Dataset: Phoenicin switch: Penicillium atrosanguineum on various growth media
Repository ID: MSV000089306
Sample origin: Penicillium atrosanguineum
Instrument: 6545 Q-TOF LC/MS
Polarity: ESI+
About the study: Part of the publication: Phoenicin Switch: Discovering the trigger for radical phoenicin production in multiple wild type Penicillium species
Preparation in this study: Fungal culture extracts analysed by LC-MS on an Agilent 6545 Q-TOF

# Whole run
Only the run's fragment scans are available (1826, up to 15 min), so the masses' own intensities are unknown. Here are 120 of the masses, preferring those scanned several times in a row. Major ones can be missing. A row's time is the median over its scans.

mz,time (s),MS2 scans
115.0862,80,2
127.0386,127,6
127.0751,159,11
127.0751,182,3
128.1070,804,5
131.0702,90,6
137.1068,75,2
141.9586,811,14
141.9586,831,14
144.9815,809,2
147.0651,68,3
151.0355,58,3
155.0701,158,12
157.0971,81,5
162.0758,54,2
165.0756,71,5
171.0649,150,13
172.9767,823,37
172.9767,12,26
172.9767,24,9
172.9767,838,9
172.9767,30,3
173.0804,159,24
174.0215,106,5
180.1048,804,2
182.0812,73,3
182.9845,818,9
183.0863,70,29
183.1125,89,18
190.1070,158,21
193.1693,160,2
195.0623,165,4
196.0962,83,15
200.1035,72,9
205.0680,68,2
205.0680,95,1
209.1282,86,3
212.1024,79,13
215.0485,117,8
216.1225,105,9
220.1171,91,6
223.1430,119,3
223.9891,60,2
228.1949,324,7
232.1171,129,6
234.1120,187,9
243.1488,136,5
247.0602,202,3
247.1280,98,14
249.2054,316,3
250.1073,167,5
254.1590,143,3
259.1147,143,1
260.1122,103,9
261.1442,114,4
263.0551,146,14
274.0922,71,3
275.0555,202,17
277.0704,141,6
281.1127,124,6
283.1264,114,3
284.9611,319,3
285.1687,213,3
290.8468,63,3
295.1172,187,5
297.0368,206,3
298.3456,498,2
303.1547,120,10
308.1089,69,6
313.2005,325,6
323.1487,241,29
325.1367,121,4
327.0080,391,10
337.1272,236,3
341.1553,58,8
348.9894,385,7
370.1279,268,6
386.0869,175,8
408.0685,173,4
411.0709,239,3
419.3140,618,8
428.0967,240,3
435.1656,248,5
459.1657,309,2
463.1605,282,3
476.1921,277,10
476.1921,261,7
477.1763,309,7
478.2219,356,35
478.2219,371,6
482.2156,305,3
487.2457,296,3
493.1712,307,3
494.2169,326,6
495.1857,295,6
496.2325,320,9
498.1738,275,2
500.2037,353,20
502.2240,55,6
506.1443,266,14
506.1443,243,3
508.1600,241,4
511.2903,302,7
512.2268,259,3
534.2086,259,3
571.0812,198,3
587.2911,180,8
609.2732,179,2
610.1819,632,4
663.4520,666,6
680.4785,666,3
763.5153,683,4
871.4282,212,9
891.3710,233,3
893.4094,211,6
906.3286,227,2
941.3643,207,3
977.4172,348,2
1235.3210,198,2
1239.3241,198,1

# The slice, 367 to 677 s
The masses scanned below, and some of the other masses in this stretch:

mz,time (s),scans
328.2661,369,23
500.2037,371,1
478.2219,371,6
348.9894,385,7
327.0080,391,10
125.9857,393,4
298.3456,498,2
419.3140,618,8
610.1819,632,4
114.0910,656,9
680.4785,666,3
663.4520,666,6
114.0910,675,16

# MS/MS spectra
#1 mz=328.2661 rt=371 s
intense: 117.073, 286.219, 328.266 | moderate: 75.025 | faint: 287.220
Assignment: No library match. Formula candidates: C19H38NOS+ 0.30. Precursor loses C3H6 to 286.219.

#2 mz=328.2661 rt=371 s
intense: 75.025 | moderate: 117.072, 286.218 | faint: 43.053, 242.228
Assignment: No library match. Formula candidates: C19H38NOS+ 0.22. Precursor loses C3H6 to 286.218.

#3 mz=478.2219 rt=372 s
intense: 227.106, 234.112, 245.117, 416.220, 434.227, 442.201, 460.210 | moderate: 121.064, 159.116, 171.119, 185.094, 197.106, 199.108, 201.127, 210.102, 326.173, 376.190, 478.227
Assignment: Likely formula C28H31NO6 ([M+H]+, ion C28H32NO6+).
Peak assignments: 478.227 precursor; 460.210 C28H30NO5+ loss of H2O; 442.201 C28H28NO4+ loss of 2 H2O; 416.220 C27H30NO3+ loss of CH2O3; 376.190 C24H26NO3+ loss of C4H6O3; 245.117 C15H17O3+; 234.112 C13H16NO3+; 227.106 C15H15O2+; 210.102 C15H14O+•; 201.127 C14H17O+; 159.116 C12H15+; 121.064 C8H9O+

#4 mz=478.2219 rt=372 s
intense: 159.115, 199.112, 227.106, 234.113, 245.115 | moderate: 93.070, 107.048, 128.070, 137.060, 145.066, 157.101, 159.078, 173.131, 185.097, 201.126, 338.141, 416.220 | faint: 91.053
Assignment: Best ion formula, uncertain: C28H32NO6+.
Peak assignments: 416.220 C27H30NO3+ loss of CH2O3; 245.115 C15H17O3+; 234.113 C13H16NO3+; 227.106 C15H15O2+; 201.126 C14H17O+; 199.112 C14H15O+; 185.097 C13H13O+; 157.101 C12H13+; 137.060 C8H9O2+; 128.070 C6H10NO2+; 107.048 C7H7O+; 93.070 C7H9+

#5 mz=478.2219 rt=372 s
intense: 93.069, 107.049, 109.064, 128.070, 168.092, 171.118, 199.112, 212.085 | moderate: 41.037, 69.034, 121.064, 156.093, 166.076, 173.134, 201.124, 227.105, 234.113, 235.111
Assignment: Best ion formula, uncertain: C28H32NO6+. A better scan would help confirm this.
Peak assignments: 235.111 C17H15O+; 234.113 C13H16NO3+; 199.112 C14H15O+; 171.118 C13H15+; 156.093 C12H12+•; 128.070 C6H10NO2+; 121.064 C8H9O+; 109.064 C7H9O+; 107.049 C7H7O+; 93.069 C7H9+; 69.034 C4H5O+

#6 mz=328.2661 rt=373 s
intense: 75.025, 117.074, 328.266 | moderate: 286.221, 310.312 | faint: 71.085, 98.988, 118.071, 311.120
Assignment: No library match. Formula candidates: C19H38NOS+ 0.24. Precursor loses C3H6 to 286.221. Small ions: 71.085 C5H11+.

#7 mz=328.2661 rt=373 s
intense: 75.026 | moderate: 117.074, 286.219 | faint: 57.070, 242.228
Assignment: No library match. Formula candidates: C19H38NOS+ 0.35. Precursor loses C3H6 to 286.219.

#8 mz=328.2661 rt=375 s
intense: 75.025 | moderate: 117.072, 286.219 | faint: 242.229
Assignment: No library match. Formula candidates: C19H38NOS+ 0.30. Precursor loses C3H6 to 286.219.

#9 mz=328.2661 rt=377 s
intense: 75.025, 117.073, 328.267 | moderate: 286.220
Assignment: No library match. Formula candidates: C19H38NOS+ 0.20. Precursor loses C3H6 to 286.220.

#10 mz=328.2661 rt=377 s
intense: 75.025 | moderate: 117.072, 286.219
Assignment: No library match. Formula candidates: C19H38NOS+ 0.29. Precursor loses C3H6 to 286.219.

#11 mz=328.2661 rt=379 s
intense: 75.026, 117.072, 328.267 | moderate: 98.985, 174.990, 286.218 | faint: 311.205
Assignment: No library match. Formula candidates: C19H38NOS+ 0.26. Precursor loses C3H6 to 286.218.

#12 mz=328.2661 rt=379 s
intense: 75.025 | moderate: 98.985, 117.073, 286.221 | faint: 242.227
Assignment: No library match. Formula candidates: C19H38NOS+ 0.22. Precursor loses C3H6 to 286.221.

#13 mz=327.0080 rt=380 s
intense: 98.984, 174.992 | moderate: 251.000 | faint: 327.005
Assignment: Best ion formula, uncertain: C9H19Cl3O4P+.

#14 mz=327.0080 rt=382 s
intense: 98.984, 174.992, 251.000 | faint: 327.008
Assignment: Best ion formula, uncertain: C9H19Cl3O4P+.
Structure candidates for C9H18Cl3O4P [M+H]+, most likely first: 39% Tris(2-chloropropyl) phosphate, CC(Cl)COP(=O)(OCC(C)Cl)OCC(C)Cl; 17% Tris(1-chloro-2-propyl)phosphate, CC(CCl)OP(=O)(OC(C)CCl)OC(C)CCl; 6% bis(1-chloropropan-2-yl) 2-chloropropyl phosphate, CC(Cl)COP(=O)(OC(C)CCl)OC(C)CCl; 4% 1-chloropropan-2-yl bis(2-chloropropyl) phosphate, CC(Cl)COP(=O)(OCC(C)Cl)OC(C)CCl; 4% Tris(3-chloropropyl) phosphate, O=P(OCCCCl)(OCCCCl)OCCCCl; 30% not listed

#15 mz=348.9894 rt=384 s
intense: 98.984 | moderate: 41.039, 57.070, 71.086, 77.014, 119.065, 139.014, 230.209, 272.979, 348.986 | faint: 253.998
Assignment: Tentatively Tris(1-chloro-2-propyl)phosphate, CC(CCl)OP(=O)(OC(C)CCl)OC(C)CCl (C9H18Cl3O4P, [M+Na]+). A better scan would help confirm this.
Structure candidates for C9H18Cl3O4P [M+Na]+, most likely first: 67% Tris(1-chloro-2-propyl)phosphate, CC(CCl)OP(=O)(OC(C)CCl)OC(C)CCl; 33% not listed
Peak assignments: 348.986 precursor; 71.086 C5H11+; 57.070 C4H9+; 41.039 C3H5+

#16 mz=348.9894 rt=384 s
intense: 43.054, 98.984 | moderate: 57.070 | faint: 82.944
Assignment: Best ion formula, uncertain: C9H18Cl3NaO4P+.

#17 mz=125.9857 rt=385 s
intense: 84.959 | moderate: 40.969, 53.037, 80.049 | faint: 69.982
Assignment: Probably not a sample metabolite as such: calcium adduct ion, CaC3H4NO2+.

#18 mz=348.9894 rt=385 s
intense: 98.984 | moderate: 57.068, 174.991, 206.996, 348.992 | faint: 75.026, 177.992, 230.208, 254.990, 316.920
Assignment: Best ion formula, uncertain: C9H18Cl3NaO4P+.

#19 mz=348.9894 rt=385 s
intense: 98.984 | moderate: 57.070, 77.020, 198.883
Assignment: Best ion formula, uncertain: C9H18Cl3NaO4P+.

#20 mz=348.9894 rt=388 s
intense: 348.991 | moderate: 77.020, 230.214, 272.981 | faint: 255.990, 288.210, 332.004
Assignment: Best ion formula, uncertain: C9H18Cl3NaO4P+. A better scan would help confirm this.

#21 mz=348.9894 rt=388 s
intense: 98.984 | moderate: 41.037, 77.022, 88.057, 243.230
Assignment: Best ion formula, uncertain: C9H18Cl3NaO4P+. A better scan would help confirm this.

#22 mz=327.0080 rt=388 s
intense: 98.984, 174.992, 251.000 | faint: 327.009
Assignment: Best ion formula, uncertain: C9H19Cl3O4P+.

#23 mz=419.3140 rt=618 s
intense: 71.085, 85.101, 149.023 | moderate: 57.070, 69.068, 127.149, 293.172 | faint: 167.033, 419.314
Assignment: Tentatively Diisononyl phthalate, CC(C)CCCCCCOC(=O)c1ccccc1C(=O)OCCCCCCC(C)C or a related isomer (C26H42O4, [M+H]+). Likely class: Benzene and substituted derivatives.
Peak assignments: 419.314 precursor; 149.023 C8H5O3+; 127.149 C9H19+; 85.101 C6H13+; 71.085 C5H11+; 57.070 C4H9+

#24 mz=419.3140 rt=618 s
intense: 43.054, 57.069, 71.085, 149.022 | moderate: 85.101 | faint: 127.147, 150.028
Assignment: Likely formula C26H42O4 ([M+H]+, ion C26H43O4+). Likely class: Benzene and substituted derivatives.
Peak assignments: 149.022 C8H5O3+; 85.101 C6H13+; 71.085 C5H11+; 57.069 C4H9+; 43.054 C3H7+

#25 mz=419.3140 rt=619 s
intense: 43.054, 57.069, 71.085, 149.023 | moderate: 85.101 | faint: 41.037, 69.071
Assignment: Likely formula C26H42O4 ([M+H]+, ion C26H43O4+). Likely class: Benzene and substituted derivatives.
Peak assignments: 149.023 C8H5O3+; 85.101 C6H13+; 71.085 C5H11+; 69.071 C5H9+; 57.069 C4H9+; 43.054 C3H7+

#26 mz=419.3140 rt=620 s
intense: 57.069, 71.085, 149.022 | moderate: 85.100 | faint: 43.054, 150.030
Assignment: Likely formula C26H42O4 ([M+H]+, ion C26H43O4+). Likely class: Benzene and substituted derivatives.
Peak assignments: 149.022 C8H5O3+; 85.100 C6H13+; 71.085 C5H11+; 57.069 C4H9+

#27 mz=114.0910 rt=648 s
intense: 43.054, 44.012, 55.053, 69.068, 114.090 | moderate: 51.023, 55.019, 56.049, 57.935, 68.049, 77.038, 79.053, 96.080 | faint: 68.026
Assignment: [M+H]+ of C6H11NO, probably Caprolactam, OC1=NCCCCC1. Likely class: Lactams.
Structure candidates for C6H11NO [M+H]+, most likely first: 90% Caprolactam, OC1=NCCCCC1; 3% Cyclohexanone oxime, ON=C1CCCCC1; 7% not listed
Peak assignments: 114.090 precursor; 96.080 C6H10N+ loss of H2O; 79.053 C6H7+ loss of H2O + NH3; 68.049 C4H6N+ loss of C2H6O; 56.049 C3H6N+ loss of C3H6O; 55.019 C3H3O+ loss of C3H9N; 51.023 C4H3+; 44.012 CH2NO+ loss of C5H10; 43.054 C3H7+ loss of C3H5NO

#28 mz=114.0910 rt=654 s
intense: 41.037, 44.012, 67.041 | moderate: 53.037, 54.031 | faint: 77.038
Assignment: Tentatively Caprolactam, OC1=NCCCCC1 (C6H11NO, [M+H]+). A better scan would help confirm this.
Structure candidates for C6H11NO [M+H]+, most likely first: 52% Caprolactam, OC1=NCCCCC1; 3% hex-2-enamide, CCCC=CC(N)=O; 45% not listed
Peak assignments: 44.012 CH2NO+ loss of C5H10

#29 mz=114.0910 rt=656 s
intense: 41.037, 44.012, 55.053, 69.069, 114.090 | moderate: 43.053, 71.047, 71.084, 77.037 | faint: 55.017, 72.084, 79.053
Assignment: The ion is C6H12NO+. A better scan would help confirm this.
Peak assignments: 114.090 precursor; 79.053 C6H7+ loss of H2O + NH3; 71.084 C5H11+ loss of HNCO; 69.069 C5H9+ loss of CH3NO; 55.053 C4H7+ loss of C2H5NO; 55.017 C3H3O+ loss of C3H9N

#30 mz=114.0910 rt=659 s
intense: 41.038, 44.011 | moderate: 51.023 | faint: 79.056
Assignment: The ion is C6H12NO+. A better scan would help confirm this. Some main peaks are unassigned, so the spectrum may be mixed.

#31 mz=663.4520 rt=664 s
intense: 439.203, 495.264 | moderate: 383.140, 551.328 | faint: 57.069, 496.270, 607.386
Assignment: [M+H]+ of C42H63O4P, probably Tris(2,4-di-tert-butylphenyl)phosphate, CC(C)(C)c1ccc(OP(=O)(Oc2ccc(C(C)(C)C)cc2C(C)(C)C)Oc2ccc(C(C)(C)C)cc2C(C)(C)C)c(C(C)(C)C)c1. Likely class: Organic phosphoric acids and derivatives.
Structure candidates for C42H63O4P [M+H]+, most likely first: 77% Tris(2,4-di-tert-butylphenyl)phosphate, CC(C)(C)c1ccc(OP(=O)(Oc2ccc(C(C)(C)C)cc2C(C)(C)C)Oc2ccc(C(C)(C)C)cc2C(C)(C)C)c(C(C)(C)C)c1; 4% tris(3,5-ditert-butylphenyl) phosphate, CC(C)(C)c1cc(OP(=O)(Oc2cc(C(C)(C)C)cc(C(C)(C)C)c2)Oc2cc(C(C)(C)C)cc(C(C)(C)C)c2)cc(C(C)(C)C)c1; 19% not listed
Peak assignments: 551.328 C34H48O4P+ loss of C8H16; 495.264 C30H40O4P+ loss of C12H24; 439.203 C26H32O4P+; 383.140 C22H24O4P+

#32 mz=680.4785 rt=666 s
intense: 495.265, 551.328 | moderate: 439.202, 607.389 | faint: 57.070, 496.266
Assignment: Appears at about the same time as scan 31, and the two masses fit one molecule, C42H63O4P, as [M+H]+ there and [M+NH4]+ here. Tentatively Tris(2,4-di-tert-butylphenyl)phosphate, CC(C)(C)c1ccc(OP(=O)(Oc2ccc(C(C)(C)C)cc2C(C)(C)C)Oc2ccc(C(C)(C)C)cc2C(C)(C)C)c(C(C)(C)C)c1 or a related isomer (C42H63O4P, [M+NH4]+).
Structure candidates for C42H63O4P [M+NH4]+, most likely first: 47% Tris(2,4-di-tert-butylphenyl)phosphate, CC(C)(C)c1ccc(OP(=O)(Oc2ccc(C(C)(C)C)cc2C(C)(C)C)Oc2ccc(C(C)(C)C)cc2C(C)(C)C)c(C(C)(C)C)c1; 3% tris(3,5-ditert-butylphenyl) phosphate, CC(C)(C)c1cc(OP(=O)(Oc2cc(C(C)(C)C)cc(C(C)(C)C)c2)Oc2cc(C(C)(C)C)cc(C(C)(C)C)c2)cc(C(C)(C)C)c1; 50% not listed
Peak assignments: 607.389 C38H56O4P+ loss of C4H11N; 551.328 C34H48O4P+ loss of C8H19N; 495.265 C30H40O4P+ loss of C12H27N; 439.202 C26H32O4P+; 57.070 C4H9+

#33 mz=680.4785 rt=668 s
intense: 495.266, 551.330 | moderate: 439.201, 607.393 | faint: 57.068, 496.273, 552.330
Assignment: Appears at about the same time as scan 31, and the two masses fit one molecule, C42H63O4P, as [M+H]+ there and [M+NH4]+ here. Tentatively Tris(2,4-di-tert-butylphenyl)phosphate, CC(C)(C)c1ccc(OP(=O)(Oc2ccc(C(C)(C)C)cc2C(C)(C)C)Oc2ccc(C(C)(C)C)cc2C(C)(C)C)c(C(C)(C)C)c1 or a related isomer (C42H63O4P, [M+NH4]+).
Structure candidates for C42H63O4P [M+NH4]+, most likely first: 43% Tris(2,4-di-tert-butylphenyl)phosphate, CC(C)(C)c1ccc(OP(=O)(Oc2ccc(C(C)(C)C)cc2C(C)(C)C)Oc2ccc(C(C)(C)C)cc2C(C)(C)C)c(C(C)(C)C)c1; 5% tris(3,5-ditert-butylphenyl) phosphate, CC(C)(C)c1cc(OP(=O)(Oc2cc(C(C)(C)C)cc(C(C)(C)C)c2)Oc2cc(C(C)(C)C)cc(C(C)(C)C)c2)cc(C(C)(C)C)c1; 52% not listed
Peak assignments: 607.393 C38H56O4P+ loss of C4H11N; 551.330 C34H48O4P+ loss of C8H19N; 495.266 C30H40O4P+ loss of C12H27N; 439.201 C26H32O4P+

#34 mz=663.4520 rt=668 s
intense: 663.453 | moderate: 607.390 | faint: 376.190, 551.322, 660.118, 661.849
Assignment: [M+H]+ of C42H63O4P, probably Tris(2,4-di-tert-butylphenyl)phosphate, CC(C)(C)c1ccc(OP(=O)(Oc2ccc(C(C)(C)C)cc2C(C)(C)C)Oc2ccc(C(C)(C)C)cc2C(C)(C)C)c(C(C)(C)C)c1. Likely class: Organic phosphoric acids and derivatives. A better scan would help confirm this.
Structure candidates for C42H63O4P [M+H]+, most likely first: 82% Tris(2,4-di-tert-butylphenyl)phosphate, CC(C)(C)c1ccc(OP(=O)(Oc2ccc(C(C)(C)C)cc2C(C)(C)C)Oc2ccc(C(C)(C)C)cc2C(C)(C)C)c(C(C)(C)C)c1; 18% not listed
Peak assignments: 663.453 precursor; 607.390 C38H56O4P+ loss of C4H8

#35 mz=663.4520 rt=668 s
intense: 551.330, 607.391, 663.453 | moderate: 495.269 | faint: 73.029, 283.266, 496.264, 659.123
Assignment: [M+H]+ of C42H63O4P, probably Tris(2,4-di-tert-butylphenyl)phosphate, CC(C)(C)c1ccc(OP(=O)(Oc2ccc(C(C)(C)C)cc2C(C)(C)C)Oc2ccc(C(C)(C)C)cc2C(C)(C)C)c(C(C)(C)C)c1. Likely class: Organic phosphoric acids and derivatives.
Structure candidates for C42H63O4P [M+H]+, most likely first: 76% Tris(2,4-di-tert-butylphenyl)phosphate, CC(C)(C)c1ccc(OP(=O)(Oc2ccc(C(C)(C)C)cc2C(C)(C)C)Oc2ccc(C(C)(C)C)cc2C(C)(C)C)c(C(C)(C)C)c1; 24% not listed
Peak assignments: 663.453 precursor; 607.391 C38H56O4P+ loss of C4H8; 551.330 C34H48O4P+ loss of C8H16

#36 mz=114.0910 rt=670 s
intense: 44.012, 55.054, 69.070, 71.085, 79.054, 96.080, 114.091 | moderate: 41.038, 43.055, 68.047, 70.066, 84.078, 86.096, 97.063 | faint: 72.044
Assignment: [M+H]+ of C6H11NO, probably Caprolactam, OC1=NCCCCC1. Likely class: Lactams.
Structure candidates for C6H11NO [M+H]+, most likely first: 74% Caprolactam, OC1=NCCCCC1; 9% Cyclohexanone oxime, ON=C1CCCCC1; 17% not listed
Peak assignments: 114.091 precursor; 96.080 C6H10N+ loss of H2O; 86.096 C5H12N+ loss of CO; 79.054 C6H7+ loss of H2O + NH3; 72.044 C3H6NO+ loss of C3H6; 71.085 C5H11+ loss of HNCO; 70.066 C4H8N+ loss of C2H4O; 69.070 C5H9+ loss of CH3NO; 55.054 C4H7+ loss of C2H5NO; 44.012 CH2NO+ loss of C5H10; 43.055 C3H7+ loss of C3H5NO; 41.038 C3H5+ loss of C3H7NO

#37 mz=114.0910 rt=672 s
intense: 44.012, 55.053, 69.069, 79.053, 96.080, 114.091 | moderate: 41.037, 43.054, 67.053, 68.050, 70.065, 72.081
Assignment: Tentatively Caprolactam, OC1=NCCCCC1 (C6H11NO, [M+H]+).
Structure candidates for C6H11NO [M+H]+, most likely first: 56% Caprolactam, OC1=NCCCCC1; 7% Cyclohexanone oxime, ON=C1CCCCC1; 37% not listed
Peak assignments: 114.091 precursor; 96.080 C6H10N+ loss of H2O; 72.081 C4H10N+ loss of C2H2O; 70.065 C4H8N+ loss of C2H4O; 69.069 C5H9+ loss of CH3NO; 68.050 C4H6N+ loss of C2H6O; 44.012 CH2NO+ loss of C5H10; 43.054 C3H7+ loss of C3H5NO

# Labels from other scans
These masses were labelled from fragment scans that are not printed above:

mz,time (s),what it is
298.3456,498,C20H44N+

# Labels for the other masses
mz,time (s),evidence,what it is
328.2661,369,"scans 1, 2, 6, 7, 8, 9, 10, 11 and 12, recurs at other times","unknown (perhaps background, or a peak's tail)"
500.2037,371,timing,probably [M+Na]+ of the molecule that gives 478.2219 (C28H31NO6)
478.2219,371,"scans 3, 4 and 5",probably C28H31NO6 [M+H]+
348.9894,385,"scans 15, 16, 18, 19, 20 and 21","tentatively Tris(1-chloro-2-propyl)phosphate, C9H18Cl3O4P [M+Na]+, usually a lab contaminant"
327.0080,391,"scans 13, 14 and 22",tentatively C9H19Cl3O4P+
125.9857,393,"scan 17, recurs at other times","probably a calcium adduct ion (perhaps background, or a peak's tail)"
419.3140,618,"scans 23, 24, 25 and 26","tentatively Diisononyl phthalate or an isomer, C26H42O4 [M+H]+, usually a lab contaminant"
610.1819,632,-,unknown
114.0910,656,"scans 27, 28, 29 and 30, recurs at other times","likely Caprolactam, C6H11NO [M+H]+, usually a lab contaminant (perhaps background, or a peak's tail)"
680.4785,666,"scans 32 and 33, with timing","probably [M+NH4]+ of the molecule that gives 663.4520 (likely Tris(2,4-di-tert-butylphenyl)phosphate), usually a lab contaminant"
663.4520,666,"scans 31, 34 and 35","likely Tris(2,4-di-tert-butylphenyl)phosphate, C42H63O4P [M+H]+, usually a lab contaminant"
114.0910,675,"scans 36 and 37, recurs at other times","likely Caprolactam, C6H11NO [M+H]+, usually a lab contaminant (perhaps background, or a peak's tail)"

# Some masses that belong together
- At 371 s, 2 masses probably come from one molecule, C28H31NO6: 478.2219 [M+H]+ and 500.2037 [M+Na]+.
- At 666 s, 2 masses probably come from one molecule, likely Tris(2,4-di-tert-butylphenyl)phosphate (C42H63O4P), usually a lab contaminant: 663.4520 [M+H]+ and 680.4785 [M+NH4]+.